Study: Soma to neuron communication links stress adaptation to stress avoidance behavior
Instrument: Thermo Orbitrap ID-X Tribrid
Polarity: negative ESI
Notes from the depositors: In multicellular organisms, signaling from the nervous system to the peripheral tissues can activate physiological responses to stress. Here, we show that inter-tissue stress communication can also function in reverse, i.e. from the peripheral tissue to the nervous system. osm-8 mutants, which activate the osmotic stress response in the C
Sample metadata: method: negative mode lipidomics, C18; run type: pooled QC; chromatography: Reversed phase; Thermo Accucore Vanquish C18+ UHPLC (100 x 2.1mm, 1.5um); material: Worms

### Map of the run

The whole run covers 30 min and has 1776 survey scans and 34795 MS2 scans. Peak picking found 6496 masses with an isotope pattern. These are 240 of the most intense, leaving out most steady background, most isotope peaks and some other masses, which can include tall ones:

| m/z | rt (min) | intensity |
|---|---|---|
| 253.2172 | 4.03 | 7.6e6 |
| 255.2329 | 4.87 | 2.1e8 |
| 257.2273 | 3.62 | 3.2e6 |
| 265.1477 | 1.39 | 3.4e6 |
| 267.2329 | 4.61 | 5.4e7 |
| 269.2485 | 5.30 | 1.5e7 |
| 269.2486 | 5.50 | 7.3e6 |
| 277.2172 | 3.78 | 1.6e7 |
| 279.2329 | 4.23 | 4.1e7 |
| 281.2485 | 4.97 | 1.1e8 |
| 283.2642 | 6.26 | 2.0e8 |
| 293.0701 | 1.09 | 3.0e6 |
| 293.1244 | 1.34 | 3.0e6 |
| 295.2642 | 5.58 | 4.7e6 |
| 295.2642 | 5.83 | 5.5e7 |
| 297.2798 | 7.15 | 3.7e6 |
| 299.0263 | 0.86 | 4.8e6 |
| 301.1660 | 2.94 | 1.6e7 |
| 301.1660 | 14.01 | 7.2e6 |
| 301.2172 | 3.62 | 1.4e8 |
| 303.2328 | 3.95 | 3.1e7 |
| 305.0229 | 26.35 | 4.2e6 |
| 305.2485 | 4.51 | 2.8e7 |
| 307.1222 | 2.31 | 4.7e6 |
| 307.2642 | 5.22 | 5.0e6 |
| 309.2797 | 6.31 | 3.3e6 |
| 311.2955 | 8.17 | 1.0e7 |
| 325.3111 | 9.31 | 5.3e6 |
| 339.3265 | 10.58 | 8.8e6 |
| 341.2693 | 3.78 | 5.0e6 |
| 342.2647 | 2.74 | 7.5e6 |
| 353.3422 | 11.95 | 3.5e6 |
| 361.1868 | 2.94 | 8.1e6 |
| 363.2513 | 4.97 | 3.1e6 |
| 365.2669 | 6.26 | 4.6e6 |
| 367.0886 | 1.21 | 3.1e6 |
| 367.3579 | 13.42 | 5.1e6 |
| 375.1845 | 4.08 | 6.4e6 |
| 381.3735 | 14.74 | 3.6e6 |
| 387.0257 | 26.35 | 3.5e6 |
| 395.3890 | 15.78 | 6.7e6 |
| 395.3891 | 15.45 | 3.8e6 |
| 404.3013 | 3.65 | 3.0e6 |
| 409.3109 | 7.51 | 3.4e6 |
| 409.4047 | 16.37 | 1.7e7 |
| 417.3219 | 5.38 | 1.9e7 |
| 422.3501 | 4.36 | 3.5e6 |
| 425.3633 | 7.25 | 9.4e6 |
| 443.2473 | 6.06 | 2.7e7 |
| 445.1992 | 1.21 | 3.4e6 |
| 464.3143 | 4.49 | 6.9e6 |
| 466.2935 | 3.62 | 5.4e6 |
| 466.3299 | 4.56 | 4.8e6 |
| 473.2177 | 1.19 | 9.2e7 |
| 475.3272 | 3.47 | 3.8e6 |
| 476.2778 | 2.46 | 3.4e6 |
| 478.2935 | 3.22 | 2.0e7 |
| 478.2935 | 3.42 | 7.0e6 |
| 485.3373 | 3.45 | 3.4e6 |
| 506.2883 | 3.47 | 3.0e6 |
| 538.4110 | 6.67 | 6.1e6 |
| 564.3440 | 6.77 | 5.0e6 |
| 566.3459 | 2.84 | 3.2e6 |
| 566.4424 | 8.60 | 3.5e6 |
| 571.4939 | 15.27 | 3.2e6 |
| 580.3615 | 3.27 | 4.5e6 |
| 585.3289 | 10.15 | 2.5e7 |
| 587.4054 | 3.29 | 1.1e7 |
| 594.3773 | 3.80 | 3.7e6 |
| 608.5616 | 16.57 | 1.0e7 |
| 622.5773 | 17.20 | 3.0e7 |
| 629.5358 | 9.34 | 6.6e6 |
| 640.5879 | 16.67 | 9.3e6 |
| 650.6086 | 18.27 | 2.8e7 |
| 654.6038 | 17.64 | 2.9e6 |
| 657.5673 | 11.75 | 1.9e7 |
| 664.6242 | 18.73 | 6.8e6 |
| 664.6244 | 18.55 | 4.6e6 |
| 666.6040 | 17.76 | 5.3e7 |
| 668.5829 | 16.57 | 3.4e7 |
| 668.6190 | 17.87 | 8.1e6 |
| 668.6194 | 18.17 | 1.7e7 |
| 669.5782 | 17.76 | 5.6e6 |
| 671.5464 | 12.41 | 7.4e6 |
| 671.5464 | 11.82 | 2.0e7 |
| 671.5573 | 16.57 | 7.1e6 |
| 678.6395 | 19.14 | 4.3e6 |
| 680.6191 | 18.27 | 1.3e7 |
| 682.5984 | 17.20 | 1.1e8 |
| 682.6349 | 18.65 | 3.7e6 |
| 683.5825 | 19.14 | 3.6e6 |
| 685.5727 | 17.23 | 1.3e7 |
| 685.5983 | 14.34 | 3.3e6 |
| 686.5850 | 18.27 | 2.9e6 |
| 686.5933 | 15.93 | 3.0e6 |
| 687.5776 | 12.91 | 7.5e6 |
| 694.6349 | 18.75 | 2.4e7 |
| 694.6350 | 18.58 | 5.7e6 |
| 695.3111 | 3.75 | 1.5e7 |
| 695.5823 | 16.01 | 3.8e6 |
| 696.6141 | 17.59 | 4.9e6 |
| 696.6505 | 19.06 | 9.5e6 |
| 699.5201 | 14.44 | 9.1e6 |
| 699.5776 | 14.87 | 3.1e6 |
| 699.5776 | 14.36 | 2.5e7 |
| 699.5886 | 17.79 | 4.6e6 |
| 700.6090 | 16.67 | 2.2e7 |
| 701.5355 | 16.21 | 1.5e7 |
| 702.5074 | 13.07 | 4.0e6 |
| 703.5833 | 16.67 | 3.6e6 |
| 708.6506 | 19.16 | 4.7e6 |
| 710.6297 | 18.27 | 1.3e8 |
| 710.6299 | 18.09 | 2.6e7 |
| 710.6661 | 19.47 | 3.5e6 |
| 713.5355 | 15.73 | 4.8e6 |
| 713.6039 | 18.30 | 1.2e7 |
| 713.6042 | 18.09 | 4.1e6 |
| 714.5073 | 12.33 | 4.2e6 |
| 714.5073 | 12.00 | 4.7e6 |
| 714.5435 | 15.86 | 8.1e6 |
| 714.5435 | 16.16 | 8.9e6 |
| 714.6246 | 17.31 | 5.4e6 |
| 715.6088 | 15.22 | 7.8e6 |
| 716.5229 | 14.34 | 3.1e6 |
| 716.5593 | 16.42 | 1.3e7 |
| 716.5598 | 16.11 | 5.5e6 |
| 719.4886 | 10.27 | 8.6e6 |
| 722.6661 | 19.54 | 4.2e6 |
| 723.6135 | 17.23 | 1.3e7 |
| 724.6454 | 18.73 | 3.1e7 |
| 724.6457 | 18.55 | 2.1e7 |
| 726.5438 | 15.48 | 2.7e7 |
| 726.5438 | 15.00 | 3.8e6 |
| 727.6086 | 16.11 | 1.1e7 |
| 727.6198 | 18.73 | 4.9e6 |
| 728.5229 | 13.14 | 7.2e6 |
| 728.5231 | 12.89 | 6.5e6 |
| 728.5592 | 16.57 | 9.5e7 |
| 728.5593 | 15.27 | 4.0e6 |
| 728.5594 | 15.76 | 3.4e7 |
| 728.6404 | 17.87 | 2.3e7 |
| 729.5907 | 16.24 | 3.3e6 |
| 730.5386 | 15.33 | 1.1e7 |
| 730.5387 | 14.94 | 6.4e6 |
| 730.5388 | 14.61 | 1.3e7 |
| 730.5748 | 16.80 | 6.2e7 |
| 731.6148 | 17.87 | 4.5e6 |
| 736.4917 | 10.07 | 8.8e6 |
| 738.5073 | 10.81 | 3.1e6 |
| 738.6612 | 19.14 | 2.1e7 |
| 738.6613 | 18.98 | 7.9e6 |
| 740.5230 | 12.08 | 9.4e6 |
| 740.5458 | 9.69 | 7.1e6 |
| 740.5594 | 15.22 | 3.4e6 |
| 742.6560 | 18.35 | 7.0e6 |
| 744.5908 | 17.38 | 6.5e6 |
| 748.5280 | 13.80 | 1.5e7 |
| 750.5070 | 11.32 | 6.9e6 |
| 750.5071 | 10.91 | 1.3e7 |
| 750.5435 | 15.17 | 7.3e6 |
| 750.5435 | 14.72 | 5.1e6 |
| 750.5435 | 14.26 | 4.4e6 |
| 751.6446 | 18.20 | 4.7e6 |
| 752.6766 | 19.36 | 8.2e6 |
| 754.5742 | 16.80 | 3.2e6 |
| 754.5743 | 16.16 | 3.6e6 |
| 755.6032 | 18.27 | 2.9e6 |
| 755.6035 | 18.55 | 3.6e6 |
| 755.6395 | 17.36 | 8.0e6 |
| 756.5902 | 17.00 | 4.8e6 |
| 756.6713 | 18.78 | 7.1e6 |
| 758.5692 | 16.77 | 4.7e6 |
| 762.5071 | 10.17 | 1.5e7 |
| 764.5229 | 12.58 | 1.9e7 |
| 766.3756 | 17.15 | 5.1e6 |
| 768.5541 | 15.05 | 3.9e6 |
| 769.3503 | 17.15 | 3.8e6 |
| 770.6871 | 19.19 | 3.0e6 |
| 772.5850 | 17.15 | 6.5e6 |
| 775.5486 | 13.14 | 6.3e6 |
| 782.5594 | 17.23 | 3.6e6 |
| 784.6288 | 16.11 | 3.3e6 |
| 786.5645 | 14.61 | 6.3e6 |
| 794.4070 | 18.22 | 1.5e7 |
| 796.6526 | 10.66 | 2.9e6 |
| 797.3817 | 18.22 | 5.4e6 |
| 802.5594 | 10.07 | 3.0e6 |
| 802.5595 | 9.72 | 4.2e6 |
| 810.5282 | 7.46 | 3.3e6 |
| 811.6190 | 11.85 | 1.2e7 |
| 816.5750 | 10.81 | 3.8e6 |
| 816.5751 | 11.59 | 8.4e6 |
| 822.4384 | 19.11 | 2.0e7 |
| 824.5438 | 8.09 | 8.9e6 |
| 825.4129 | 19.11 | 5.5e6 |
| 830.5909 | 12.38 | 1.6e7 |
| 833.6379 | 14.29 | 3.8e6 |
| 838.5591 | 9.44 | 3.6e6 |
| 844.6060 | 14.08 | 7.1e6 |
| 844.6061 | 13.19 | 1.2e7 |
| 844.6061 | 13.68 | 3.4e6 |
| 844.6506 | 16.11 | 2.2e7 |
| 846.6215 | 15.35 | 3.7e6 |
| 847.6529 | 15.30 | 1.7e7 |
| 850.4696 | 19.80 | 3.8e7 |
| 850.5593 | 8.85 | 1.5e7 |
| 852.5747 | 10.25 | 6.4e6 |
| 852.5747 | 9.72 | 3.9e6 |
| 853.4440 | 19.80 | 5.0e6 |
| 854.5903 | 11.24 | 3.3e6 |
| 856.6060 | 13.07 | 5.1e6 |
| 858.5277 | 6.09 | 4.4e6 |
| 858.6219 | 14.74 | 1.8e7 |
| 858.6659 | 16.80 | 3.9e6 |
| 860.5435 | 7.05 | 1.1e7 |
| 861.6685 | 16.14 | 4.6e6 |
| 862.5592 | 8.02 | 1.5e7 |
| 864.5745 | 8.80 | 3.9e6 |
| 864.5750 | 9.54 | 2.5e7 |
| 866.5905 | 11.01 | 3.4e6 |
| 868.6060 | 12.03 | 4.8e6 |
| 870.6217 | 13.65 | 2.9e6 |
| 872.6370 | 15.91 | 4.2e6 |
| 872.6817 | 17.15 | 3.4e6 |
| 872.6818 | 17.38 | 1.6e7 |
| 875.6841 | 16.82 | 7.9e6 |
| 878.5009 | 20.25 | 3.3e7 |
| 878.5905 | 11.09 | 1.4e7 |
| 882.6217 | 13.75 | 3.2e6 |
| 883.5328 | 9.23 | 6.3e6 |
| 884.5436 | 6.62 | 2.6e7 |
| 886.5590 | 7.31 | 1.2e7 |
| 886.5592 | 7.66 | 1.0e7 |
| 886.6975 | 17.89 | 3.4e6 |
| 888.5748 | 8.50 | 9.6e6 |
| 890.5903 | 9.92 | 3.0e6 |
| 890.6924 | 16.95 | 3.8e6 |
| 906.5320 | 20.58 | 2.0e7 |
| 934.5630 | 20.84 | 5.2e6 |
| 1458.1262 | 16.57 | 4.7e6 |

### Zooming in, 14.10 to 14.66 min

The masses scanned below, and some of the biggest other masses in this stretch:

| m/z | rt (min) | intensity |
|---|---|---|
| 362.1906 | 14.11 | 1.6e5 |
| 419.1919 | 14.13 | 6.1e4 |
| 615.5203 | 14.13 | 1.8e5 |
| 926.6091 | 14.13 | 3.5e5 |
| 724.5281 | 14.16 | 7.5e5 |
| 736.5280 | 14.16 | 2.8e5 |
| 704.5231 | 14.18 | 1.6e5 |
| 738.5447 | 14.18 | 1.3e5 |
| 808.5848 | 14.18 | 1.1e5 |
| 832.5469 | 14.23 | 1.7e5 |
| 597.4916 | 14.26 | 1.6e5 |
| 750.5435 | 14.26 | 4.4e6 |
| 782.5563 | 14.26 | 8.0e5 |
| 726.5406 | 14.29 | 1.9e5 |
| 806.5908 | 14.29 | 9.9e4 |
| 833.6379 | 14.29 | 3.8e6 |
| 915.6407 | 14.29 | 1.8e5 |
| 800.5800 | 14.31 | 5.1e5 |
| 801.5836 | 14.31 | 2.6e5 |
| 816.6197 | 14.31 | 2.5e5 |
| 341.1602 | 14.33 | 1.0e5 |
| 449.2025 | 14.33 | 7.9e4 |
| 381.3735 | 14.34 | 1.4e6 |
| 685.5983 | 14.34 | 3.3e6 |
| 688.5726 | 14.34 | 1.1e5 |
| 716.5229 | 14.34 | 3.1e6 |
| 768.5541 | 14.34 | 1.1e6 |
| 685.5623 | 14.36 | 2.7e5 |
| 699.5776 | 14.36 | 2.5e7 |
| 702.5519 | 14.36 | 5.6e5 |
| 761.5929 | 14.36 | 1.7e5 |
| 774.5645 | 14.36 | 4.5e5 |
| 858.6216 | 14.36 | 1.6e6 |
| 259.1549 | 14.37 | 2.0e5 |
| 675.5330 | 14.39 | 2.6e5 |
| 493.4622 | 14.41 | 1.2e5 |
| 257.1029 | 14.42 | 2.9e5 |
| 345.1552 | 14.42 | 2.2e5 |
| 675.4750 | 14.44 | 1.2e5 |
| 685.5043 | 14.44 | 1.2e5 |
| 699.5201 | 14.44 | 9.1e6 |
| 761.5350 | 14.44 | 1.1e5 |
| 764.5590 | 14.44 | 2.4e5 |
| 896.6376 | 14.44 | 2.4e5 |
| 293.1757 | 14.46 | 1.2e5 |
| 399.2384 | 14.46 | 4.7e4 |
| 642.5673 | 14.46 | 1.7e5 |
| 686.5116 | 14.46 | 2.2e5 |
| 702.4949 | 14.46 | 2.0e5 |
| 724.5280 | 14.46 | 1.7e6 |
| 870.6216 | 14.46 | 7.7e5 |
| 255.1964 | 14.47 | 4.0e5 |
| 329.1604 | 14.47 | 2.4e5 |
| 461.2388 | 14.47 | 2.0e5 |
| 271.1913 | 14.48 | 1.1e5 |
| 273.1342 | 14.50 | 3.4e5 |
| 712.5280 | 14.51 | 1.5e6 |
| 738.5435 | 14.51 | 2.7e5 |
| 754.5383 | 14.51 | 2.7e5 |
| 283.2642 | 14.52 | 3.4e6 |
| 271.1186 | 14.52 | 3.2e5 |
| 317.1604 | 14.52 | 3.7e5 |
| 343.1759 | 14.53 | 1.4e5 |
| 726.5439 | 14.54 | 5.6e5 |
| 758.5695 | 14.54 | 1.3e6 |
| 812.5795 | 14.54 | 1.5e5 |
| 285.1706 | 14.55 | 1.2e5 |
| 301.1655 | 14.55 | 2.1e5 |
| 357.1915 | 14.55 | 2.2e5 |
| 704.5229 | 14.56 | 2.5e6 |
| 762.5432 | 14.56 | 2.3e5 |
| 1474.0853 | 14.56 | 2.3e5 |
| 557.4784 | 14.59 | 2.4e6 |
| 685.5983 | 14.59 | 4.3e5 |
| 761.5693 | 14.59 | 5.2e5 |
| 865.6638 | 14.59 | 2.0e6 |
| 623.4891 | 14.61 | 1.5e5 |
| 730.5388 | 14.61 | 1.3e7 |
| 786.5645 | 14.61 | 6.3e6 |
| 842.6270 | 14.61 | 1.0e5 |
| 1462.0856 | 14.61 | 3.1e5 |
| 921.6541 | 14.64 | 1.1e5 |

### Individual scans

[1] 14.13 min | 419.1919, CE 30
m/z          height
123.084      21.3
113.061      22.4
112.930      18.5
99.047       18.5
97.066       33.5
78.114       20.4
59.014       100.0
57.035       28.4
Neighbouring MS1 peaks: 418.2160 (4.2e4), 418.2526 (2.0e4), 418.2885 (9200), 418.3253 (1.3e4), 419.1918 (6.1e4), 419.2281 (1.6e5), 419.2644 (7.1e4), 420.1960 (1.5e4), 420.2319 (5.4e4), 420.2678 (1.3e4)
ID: Ion formula probably C19H31O10-. This scan alone may not settle the call. The spectrum may be mixed.
Peaks: 113.061 C6H9O2-; 97.066 C6H9O-; 59.014 C2H3O2-; 57.035 C3H5O-

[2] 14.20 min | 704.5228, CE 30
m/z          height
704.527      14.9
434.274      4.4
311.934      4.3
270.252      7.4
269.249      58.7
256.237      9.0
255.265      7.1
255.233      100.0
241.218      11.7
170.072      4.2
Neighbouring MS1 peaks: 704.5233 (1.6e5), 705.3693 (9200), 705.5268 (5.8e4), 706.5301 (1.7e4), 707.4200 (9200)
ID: [M-H]- of PE 33:0, C38H76NO8P.
Peaks: 704.527 precursor; 269.249 C17H33O2-; 255.233 C16H31O2-; 241.218 C15H29O2-

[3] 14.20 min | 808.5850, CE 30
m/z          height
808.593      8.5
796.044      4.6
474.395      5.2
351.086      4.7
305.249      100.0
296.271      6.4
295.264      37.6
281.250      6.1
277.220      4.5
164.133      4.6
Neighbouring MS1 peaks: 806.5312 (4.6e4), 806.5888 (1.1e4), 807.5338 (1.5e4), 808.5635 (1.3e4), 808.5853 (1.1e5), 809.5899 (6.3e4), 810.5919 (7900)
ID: Ion C46H83NO8P-, likely [M-H]- of C46H84NO8P; structure open.
Peaks: 808.593 precursor; 474.395 C30H52NO3-; 305.249 C20H33O2-; 295.264 C19H35O2-
Structure candidates for C46H84NO8P [M-H]-, most likely first: CCCCCC=CCC=CCC=CCCCCCCC(=O)OC(COC(=O)CCCCCCCC=CCCCCCCCCC)COP(=O)(O)OCCN(C)C (in silico) 0.14; something else 0.86

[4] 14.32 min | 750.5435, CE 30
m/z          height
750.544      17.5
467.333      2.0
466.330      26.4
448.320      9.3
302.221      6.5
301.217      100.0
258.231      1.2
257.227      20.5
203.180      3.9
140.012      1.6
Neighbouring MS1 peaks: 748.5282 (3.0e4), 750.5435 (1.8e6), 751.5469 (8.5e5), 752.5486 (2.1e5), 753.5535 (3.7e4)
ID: Ion C43H77NO7P-, likely [M-H]- of C43H78NO7P; structure open.
Peaks: 750.544 precursor; 466.330 C23H49NO6P-; 448.320 C23H47NO5P-; 301.217 C20H29O2-; 257.227 C19H29-

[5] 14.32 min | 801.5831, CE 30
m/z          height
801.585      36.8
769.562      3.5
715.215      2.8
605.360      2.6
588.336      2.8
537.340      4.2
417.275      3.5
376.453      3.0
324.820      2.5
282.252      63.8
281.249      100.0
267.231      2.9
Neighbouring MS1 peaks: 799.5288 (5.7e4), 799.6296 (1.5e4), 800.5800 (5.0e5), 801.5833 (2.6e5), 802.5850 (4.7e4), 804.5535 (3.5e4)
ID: Probably PS O-38:2, C44H84NO9P, as [M-H]-. What was isolated is the M+1 isotope of that ion.

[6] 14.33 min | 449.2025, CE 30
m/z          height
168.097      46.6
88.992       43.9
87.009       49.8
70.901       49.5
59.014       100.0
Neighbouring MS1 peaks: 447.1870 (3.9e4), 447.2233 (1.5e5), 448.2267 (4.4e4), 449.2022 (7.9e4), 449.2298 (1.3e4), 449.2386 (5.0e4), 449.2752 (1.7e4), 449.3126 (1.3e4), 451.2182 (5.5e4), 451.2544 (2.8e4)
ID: Ion formula probably C20H33O11-. Another ion of the same compound would help confirm this. The spectrum may be mixed.
Peaks: 87.009 C3H3O3-; 59.014 C2H3O2-

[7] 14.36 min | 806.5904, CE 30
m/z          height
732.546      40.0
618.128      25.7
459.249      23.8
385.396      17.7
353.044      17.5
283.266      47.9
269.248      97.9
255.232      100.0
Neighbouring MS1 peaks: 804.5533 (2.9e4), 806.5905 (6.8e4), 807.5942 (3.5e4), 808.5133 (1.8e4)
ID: [M+CH3COO]- of PC 33:0, C41H82NO8P.
Peaks: 269.248 C17H33O2-; 255.232 C16H31O2-

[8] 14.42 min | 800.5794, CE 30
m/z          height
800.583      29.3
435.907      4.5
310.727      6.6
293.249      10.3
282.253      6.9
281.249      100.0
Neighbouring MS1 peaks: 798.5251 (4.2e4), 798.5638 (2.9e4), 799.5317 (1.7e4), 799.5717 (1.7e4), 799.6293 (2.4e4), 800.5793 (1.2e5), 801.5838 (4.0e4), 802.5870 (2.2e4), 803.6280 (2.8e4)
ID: Ion C44H83NO9P-, likely [M-H]- of C44H84NO9P; structure open. This scan alone may not settle the call.
Peaks: 800.583 precursor; 293.249 C19H33O2-; 281.249 C18H33O2-

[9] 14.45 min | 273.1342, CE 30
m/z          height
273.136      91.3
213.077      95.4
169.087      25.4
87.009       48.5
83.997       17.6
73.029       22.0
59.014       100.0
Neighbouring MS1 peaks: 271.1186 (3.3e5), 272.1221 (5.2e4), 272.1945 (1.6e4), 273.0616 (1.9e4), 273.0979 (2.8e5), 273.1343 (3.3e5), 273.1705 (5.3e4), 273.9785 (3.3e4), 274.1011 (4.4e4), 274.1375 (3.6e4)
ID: Ion formula C13H21O6-; adduct and structure open.
Peaks: 273.136 precursor; 213.077 C10H13O5-; 169.087 C9H13O3-; 87.009 C3H3O3-; 73.029 C3H5O2-; 59.014 C2H3O2-

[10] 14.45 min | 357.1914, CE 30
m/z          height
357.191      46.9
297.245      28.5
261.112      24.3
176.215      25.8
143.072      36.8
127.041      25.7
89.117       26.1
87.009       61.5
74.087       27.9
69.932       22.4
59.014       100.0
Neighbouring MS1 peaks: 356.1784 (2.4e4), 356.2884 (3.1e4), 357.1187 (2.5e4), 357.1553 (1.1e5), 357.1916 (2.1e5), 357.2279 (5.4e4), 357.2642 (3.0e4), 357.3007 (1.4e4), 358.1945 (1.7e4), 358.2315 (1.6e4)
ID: Ion formula C18H29O7-; adduct and structure open.
Peaks: 357.191 precursor; 143.072 C7H11O3-; 127.041 C6H7O3-; 87.009 C3H3O3-; 59.014 C2H3O2-

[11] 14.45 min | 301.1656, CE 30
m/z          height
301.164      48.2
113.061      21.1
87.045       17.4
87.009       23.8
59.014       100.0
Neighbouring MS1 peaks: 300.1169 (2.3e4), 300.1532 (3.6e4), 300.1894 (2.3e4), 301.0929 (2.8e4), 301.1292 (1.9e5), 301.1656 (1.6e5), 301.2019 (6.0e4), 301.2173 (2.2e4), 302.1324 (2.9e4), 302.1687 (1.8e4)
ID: Ion formula C15H25O6-; adduct and structure open.
Peaks: 301.164 precursor; 113.061 C6H9O2-; 87.045 C4H7O2-; 87.009 C3H3O3-; 59.014 C2H3O2-

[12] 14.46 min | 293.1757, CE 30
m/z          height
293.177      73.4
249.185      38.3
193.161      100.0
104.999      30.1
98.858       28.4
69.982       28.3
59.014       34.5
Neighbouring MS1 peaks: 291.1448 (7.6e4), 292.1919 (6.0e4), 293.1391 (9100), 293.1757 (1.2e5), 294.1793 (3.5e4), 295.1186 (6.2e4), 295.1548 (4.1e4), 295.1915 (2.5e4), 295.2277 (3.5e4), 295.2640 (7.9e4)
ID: Ion formula C17H25O4-; adduct and structure open.
Peaks: 293.177 precursor; 249.185 C16H25O2-; 193.161 C13H21O-; 59.014 C2H3O2-

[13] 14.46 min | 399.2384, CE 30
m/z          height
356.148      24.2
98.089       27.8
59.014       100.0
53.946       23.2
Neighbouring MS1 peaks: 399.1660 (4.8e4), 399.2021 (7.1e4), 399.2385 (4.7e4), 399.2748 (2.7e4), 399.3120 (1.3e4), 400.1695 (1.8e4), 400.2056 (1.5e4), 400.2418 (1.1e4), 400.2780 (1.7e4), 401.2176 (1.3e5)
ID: Ion formula C21H35O7-; adduct and structure open.
Peaks: 59.014 C2H3O2-

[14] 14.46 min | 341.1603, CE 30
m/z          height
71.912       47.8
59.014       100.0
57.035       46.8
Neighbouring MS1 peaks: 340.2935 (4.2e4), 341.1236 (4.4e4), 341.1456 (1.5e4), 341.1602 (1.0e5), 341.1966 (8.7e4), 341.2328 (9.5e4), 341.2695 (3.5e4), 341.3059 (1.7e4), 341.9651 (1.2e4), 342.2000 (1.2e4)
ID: Ion formula C17H25O7-; adduct and structure open.
Peaks: 59.014 C2H3O2-; 57.035 C3H5O-

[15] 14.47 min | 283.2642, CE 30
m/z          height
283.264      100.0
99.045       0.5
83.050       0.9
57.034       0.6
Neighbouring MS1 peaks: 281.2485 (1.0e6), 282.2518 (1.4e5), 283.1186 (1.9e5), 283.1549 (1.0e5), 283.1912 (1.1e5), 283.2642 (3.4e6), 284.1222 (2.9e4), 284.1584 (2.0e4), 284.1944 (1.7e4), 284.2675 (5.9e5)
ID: Ion formula C18H35O2-; adduct and structure open. Possibly formed in the source.
Peaks: 283.264 precursor; 99.045 C5H7O2-; 83.050 C5H7O-; 57.034 C3H5O-

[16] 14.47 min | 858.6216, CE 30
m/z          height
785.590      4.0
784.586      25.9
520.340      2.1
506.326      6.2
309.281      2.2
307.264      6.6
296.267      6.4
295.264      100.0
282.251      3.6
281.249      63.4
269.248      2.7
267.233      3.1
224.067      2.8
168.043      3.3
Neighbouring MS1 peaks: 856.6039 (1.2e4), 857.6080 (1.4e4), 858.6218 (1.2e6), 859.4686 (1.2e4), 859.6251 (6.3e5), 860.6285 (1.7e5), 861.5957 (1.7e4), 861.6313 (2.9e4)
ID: Lipid: PC 18:1_19:1 (C45H86NO8P, [M+CH3COO]-).
Peaks: 784.586 C44H83NO8P-; 506.326 C25H49NO7P-; 307.264 C20H35O2-; 295.264 C19H35O2-; 281.249 C18H33O2-

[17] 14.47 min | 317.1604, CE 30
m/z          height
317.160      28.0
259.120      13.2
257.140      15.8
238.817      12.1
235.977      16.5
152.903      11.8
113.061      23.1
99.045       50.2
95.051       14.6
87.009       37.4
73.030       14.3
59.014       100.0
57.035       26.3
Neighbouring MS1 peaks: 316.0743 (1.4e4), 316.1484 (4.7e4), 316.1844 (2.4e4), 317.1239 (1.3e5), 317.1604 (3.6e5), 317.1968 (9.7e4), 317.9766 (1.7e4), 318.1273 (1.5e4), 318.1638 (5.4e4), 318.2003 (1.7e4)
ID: Ion formula C15H25O7-; adduct and structure open.
Peaks: 317.160 precursor; 259.120 C12H19O6-; 113.061 C6H9O2-; 99.045 C5H7O2-; 95.051 C6H7O-; 87.009 C3H3O3-; 73.030 C3H5O2-; 59.014 C2H3O2-; 57.035 C3H5O-

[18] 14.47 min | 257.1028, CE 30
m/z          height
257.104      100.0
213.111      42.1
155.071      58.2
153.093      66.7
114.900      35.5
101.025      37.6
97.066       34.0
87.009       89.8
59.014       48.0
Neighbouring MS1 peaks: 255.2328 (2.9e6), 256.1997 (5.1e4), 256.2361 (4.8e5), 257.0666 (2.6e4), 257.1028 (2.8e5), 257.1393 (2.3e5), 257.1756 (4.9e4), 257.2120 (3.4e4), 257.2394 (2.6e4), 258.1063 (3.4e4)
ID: Ion formula C12H17O6-; adduct and structure open.
Peaks: 257.104 precursor; 155.071 C8H11O3-; 153.093 C9H13O2-; 101.025 C4H5O3-; 97.066 C6H9O-; 87.009 C3H3O3-; 59.014 C2H3O2-

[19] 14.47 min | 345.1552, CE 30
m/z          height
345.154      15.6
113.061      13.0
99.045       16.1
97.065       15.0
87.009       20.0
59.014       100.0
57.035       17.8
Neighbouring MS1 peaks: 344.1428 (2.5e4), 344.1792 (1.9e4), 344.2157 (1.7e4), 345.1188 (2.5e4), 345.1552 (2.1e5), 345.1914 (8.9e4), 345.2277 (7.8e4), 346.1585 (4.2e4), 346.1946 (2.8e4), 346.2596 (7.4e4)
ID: Ion formula C16H25O8-; adduct and structure open.
Peaks: 345.154 precursor; 113.061 C6H9O2-; 99.045 C5H7O2-; 97.065 C6H9O-; 87.009 C3H3O3-; 59.014 C2H3O2-; 57.035 C3H5O-

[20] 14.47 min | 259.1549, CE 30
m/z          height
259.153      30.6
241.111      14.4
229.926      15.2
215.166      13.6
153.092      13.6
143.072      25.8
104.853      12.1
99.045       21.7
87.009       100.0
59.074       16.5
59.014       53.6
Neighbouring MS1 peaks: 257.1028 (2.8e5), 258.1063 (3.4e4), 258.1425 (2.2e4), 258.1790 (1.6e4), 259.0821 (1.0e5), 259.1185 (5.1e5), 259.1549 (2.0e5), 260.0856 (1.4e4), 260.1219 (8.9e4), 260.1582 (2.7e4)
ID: Ion formula C13H23O5-; adduct and structure open.
Peaks: 259.153 precursor; 215.166 C12H23O3-; 153.092 C9H13O2-; 143.072 C7H11O3-; 99.045 C5H7O2-; 87.009 C3H3O3-; 59.014 C2H3O2-

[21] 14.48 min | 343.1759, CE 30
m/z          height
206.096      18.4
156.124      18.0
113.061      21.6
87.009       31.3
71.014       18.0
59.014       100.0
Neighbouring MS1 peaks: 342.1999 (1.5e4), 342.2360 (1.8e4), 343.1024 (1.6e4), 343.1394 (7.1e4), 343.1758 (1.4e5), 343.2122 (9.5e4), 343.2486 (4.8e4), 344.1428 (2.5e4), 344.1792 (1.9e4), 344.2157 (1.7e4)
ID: Ion formula C17H27O7-; adduct and structure open.
Peaks: 113.061 C6H9O2-; 87.009 C3H3O3-; 71.014 C3H3O2-; 59.014 C2H3O2-

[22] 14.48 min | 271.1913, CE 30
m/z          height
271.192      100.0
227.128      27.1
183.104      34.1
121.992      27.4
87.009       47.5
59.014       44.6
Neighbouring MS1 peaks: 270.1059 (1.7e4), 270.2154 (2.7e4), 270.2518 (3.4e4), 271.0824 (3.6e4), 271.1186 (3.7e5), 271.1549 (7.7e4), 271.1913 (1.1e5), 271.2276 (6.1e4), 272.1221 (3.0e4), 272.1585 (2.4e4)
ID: Ion formula C15H27O4-; adduct and structure open.
Peaks: 271.192 precursor; 227.128 C12H19O4-; 87.009 C3H3O3-; 59.014 C2H3O2-

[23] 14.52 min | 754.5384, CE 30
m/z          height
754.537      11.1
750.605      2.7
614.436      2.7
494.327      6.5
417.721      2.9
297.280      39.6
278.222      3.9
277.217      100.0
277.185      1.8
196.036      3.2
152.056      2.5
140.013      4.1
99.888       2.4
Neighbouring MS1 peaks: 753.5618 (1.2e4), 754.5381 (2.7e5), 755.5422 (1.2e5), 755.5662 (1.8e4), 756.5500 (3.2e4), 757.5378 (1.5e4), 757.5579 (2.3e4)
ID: Level 3: PE 18:3_19:0 | C42H78NO8P | [M-H]-.
Peaks: 754.537 precursor; 297.280 C19H37O2-; 277.217 C18H29O2-

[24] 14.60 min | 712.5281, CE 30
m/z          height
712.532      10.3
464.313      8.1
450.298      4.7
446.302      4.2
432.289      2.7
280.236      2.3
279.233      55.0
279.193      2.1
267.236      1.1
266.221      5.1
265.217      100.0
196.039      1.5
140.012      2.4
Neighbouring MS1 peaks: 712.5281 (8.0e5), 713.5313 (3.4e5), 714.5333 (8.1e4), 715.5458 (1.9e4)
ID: Ion formula probably C40H75NO7P-.
Peaks: 712.532 precursor; 279.233 C18H31O2-; 265.217 C17H29O2-

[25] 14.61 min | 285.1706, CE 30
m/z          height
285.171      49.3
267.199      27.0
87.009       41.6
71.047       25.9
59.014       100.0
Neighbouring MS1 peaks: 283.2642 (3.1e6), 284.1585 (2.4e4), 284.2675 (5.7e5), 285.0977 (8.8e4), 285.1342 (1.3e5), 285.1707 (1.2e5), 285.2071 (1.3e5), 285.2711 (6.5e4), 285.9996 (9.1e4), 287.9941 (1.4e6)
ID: Ion formula probably C15H25O5-. The spectrum may be mixed.
Peaks: 285.171 precursor; 87.009 C3H3O3-; 59.014 C2H3O2-

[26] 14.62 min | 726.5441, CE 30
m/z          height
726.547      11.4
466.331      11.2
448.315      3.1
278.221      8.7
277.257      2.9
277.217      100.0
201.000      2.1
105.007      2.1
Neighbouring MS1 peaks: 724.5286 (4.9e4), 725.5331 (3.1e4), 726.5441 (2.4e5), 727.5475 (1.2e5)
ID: Probably PE O-36:3, C41H78NO7P, as [M-H]-.
Peaks: 726.547 precursor; 466.331 C23H49NO6P-; 277.217 C18H29O2-

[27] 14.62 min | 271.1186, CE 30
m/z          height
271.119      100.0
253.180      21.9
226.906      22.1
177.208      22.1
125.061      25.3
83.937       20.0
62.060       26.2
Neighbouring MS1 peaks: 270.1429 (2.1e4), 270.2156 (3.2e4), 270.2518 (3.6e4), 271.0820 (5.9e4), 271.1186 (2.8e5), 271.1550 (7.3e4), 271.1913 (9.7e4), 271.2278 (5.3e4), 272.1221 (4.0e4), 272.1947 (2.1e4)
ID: Ion formula C13H19O6-; adduct and structure open. This scan alone may not settle the call.

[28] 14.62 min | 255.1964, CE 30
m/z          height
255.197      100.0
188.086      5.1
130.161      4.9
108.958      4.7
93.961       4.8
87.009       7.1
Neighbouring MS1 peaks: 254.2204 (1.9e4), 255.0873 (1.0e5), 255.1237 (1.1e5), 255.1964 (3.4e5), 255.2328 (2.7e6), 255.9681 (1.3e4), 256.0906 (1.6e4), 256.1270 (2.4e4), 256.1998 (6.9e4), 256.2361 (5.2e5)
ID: Ion formula probably C15H27O3-. The spectrum may be mixed.

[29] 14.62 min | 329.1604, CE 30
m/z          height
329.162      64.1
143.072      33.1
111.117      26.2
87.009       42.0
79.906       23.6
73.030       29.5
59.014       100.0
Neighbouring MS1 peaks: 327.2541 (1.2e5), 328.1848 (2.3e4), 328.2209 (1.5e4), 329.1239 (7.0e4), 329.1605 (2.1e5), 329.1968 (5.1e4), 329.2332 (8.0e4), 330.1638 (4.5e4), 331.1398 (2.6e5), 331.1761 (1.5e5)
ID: Ion formula probably C16H25O7-. This scan alone may not settle the call.
Peaks: 329.162 precursor; 143.072 C7H11O3-; 87.009 C3H3O3-; 73.030 C3H5O2-; 59.014 C2H3O2-

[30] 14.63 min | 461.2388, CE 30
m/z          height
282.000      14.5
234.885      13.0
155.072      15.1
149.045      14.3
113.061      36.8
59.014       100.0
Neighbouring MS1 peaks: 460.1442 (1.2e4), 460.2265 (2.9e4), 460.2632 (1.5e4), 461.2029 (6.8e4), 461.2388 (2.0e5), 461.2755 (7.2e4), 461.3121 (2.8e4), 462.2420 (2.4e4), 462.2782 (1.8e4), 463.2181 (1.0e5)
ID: Ion formula probably C22H37O10-.
Peaks: 155.072 C8H11O3-; 149.045 C5H9O5-; 113.061 C6H9O2-; 59.014 C2H3O2-

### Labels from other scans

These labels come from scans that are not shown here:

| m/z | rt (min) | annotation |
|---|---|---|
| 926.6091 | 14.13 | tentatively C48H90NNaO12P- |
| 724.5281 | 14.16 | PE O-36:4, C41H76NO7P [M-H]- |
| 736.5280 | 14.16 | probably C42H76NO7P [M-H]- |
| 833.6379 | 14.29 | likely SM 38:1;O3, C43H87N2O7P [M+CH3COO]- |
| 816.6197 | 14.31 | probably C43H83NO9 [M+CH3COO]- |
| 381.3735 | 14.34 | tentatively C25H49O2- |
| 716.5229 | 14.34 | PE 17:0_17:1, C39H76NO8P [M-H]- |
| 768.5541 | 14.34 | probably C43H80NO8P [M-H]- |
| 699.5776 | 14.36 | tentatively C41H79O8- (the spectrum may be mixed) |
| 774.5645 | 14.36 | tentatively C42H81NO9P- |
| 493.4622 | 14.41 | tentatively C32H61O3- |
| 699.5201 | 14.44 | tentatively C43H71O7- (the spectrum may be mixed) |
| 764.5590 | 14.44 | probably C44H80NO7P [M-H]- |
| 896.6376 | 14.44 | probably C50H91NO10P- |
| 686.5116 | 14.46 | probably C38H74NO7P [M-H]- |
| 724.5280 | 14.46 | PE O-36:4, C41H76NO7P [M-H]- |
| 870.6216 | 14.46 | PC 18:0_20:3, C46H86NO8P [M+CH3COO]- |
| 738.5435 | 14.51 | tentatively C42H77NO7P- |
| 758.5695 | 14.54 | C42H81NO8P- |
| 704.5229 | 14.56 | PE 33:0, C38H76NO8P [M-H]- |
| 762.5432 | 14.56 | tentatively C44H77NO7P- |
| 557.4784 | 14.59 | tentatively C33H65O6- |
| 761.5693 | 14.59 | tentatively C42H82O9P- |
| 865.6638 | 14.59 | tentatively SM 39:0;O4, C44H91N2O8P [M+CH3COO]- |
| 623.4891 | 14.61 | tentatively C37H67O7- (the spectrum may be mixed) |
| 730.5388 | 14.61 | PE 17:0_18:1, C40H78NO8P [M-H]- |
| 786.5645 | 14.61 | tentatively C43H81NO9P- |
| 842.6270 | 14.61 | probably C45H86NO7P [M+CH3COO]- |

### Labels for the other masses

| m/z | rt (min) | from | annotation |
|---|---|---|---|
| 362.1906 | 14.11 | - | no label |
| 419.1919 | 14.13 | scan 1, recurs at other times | tentatively C19H31O10- (the spectrum may be mixed) (perhaps background, or a peak's tail) |
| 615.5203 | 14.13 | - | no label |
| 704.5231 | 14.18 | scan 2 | PE 33:0, C38H76NO8P [M-H]- |
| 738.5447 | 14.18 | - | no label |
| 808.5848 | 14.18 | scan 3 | probably C46H84NO8P [M-H]- |
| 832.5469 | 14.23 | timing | probably [M-H+CH3COONa]- of the molecule that gives 750.5435 (C43H78NO7P) |
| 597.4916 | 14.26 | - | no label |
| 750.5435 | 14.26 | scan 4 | probably C43H78NO7P [M-H]- |
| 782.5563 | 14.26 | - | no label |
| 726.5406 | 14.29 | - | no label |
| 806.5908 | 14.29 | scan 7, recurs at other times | PC 33:0, C41H82NO8P [M+CH3COO]- (perhaps background, or a peak's tail) |
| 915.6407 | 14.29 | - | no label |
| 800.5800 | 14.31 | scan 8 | probably C44H84NO9P [M-H]- |
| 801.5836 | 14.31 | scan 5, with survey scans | probably an isotope peak of 800.5800 |
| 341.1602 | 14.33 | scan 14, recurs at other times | C17H25O7- (perhaps background, or a peak's tail) |
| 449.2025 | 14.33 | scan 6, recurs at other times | tentatively C20H33O11- (the spectrum may be mixed) (perhaps background, or a peak's tail) |
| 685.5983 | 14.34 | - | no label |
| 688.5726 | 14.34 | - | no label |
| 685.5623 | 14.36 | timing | probably [M+HCOO]- of the molecule that gives 699.5776 (tentatively C39H76O6) |
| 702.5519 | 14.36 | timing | probably [M+NO3]- of the molecule that gives 699.5776 (tentatively C39H76O6) |
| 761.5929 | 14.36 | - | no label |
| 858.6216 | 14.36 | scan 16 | PC 18:1_19:1, C45H86NO8P [M+CH3COO]- |
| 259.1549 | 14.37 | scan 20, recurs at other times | C13H23O5- (perhaps background, or a peak's tail) |
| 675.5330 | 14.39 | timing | probably [M+Cl]- of the molecule that gives 699.5776 (tentatively C39H76O6) |
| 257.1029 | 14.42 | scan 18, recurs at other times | C12H17O6- (perhaps background, or a peak's tail) |
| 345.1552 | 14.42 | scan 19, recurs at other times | C16H25O8- (perhaps background, or a peak's tail) |
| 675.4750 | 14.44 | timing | probably [M+Cl]- of the molecule that gives 699.5201 (tentatively C41H68O5) |
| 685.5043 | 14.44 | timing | probably [M+HCOO]- of the molecule that gives 699.5201 (tentatively C41H68O5) |
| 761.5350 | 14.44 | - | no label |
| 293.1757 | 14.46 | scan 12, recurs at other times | C17H25O4- (perhaps background, or a peak's tail) |
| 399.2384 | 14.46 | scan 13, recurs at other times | C21H35O7- (perhaps background, or a peak's tail) |
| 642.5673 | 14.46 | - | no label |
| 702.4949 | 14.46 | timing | probably [M+NO3]- of the molecule that gives 699.5201 (tentatively C41H68O5) |
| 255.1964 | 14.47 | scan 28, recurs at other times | tentatively C15H27O3- (the spectrum may be mixed) (perhaps background, or a peak's tail) |
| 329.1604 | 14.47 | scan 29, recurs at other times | tentatively C16H25O7- (perhaps background, or a peak's tail) |
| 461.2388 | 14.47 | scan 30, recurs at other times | tentatively C22H37O10- (perhaps background, or a peak's tail) |
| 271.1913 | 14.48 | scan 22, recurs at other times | C15H27O4- (perhaps background, or a peak's tail) |
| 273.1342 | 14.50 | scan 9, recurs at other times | C13H21O6- (perhaps background, or a peak's tail) |
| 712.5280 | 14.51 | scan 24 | tentatively C40H75NO7P- |
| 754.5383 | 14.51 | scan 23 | PE 18:3_19:0, C42H78NO8P [M-H]- |
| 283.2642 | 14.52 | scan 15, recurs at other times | C18H35O2- (perhaps background, or a peak's tail) |
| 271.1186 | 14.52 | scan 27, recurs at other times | probably C13H19O6- (perhaps background, or a peak's tail) |
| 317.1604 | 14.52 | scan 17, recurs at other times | C15H25O7- (perhaps background, or a peak's tail) |
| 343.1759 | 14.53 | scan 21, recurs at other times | C17H27O7- (perhaps background, or a peak's tail) |
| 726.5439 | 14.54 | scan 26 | likely PE O-36:3, C41H78NO7P [M-H]- |
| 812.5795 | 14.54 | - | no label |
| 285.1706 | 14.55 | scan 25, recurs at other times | tentatively C15H25O5- (the spectrum may be mixed) (perhaps background, or a peak's tail) |
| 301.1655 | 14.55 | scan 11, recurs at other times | C15H25O6- (perhaps background, or a peak's tail) |
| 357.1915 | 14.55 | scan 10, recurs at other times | C18H29O7- (perhaps background, or a peak's tail) |
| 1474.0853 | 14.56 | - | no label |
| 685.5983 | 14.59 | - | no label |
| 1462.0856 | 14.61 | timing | probably [2M-H]- of the molecule that gives 730.5388 (PE 17:0_18:1) |
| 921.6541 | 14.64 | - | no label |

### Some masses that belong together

- At 14.26 min, 2 masses probably come from one molecule, C43H78NO7P: 750.5435 [M-H]- and 832.5469 [M-H+CH3COONa]-.
- At 14.36 min, 4 masses probably come from one molecule, C39H76O6: 699.5776 [M+CH3COO]-, 685.5623 [M+HCOO]-, 675.5330 [M+Cl]- and 702.5519 [M+NO3]-.
- At 14.44 min, 4 masses probably come from one molecule, C41H68O5: 699.5201 [M+CH3COO]-, 685.5043 [M+HCOO]-, 675.4750 [M+Cl]- and 702.4949 [M+NO3]-.
- At 14.61 min, 2 masses probably come from one molecule, PE 17:0_18:1 (C40H78NO8P): 730.5388 [M-H]- and 1462.0856 [2M-H]-.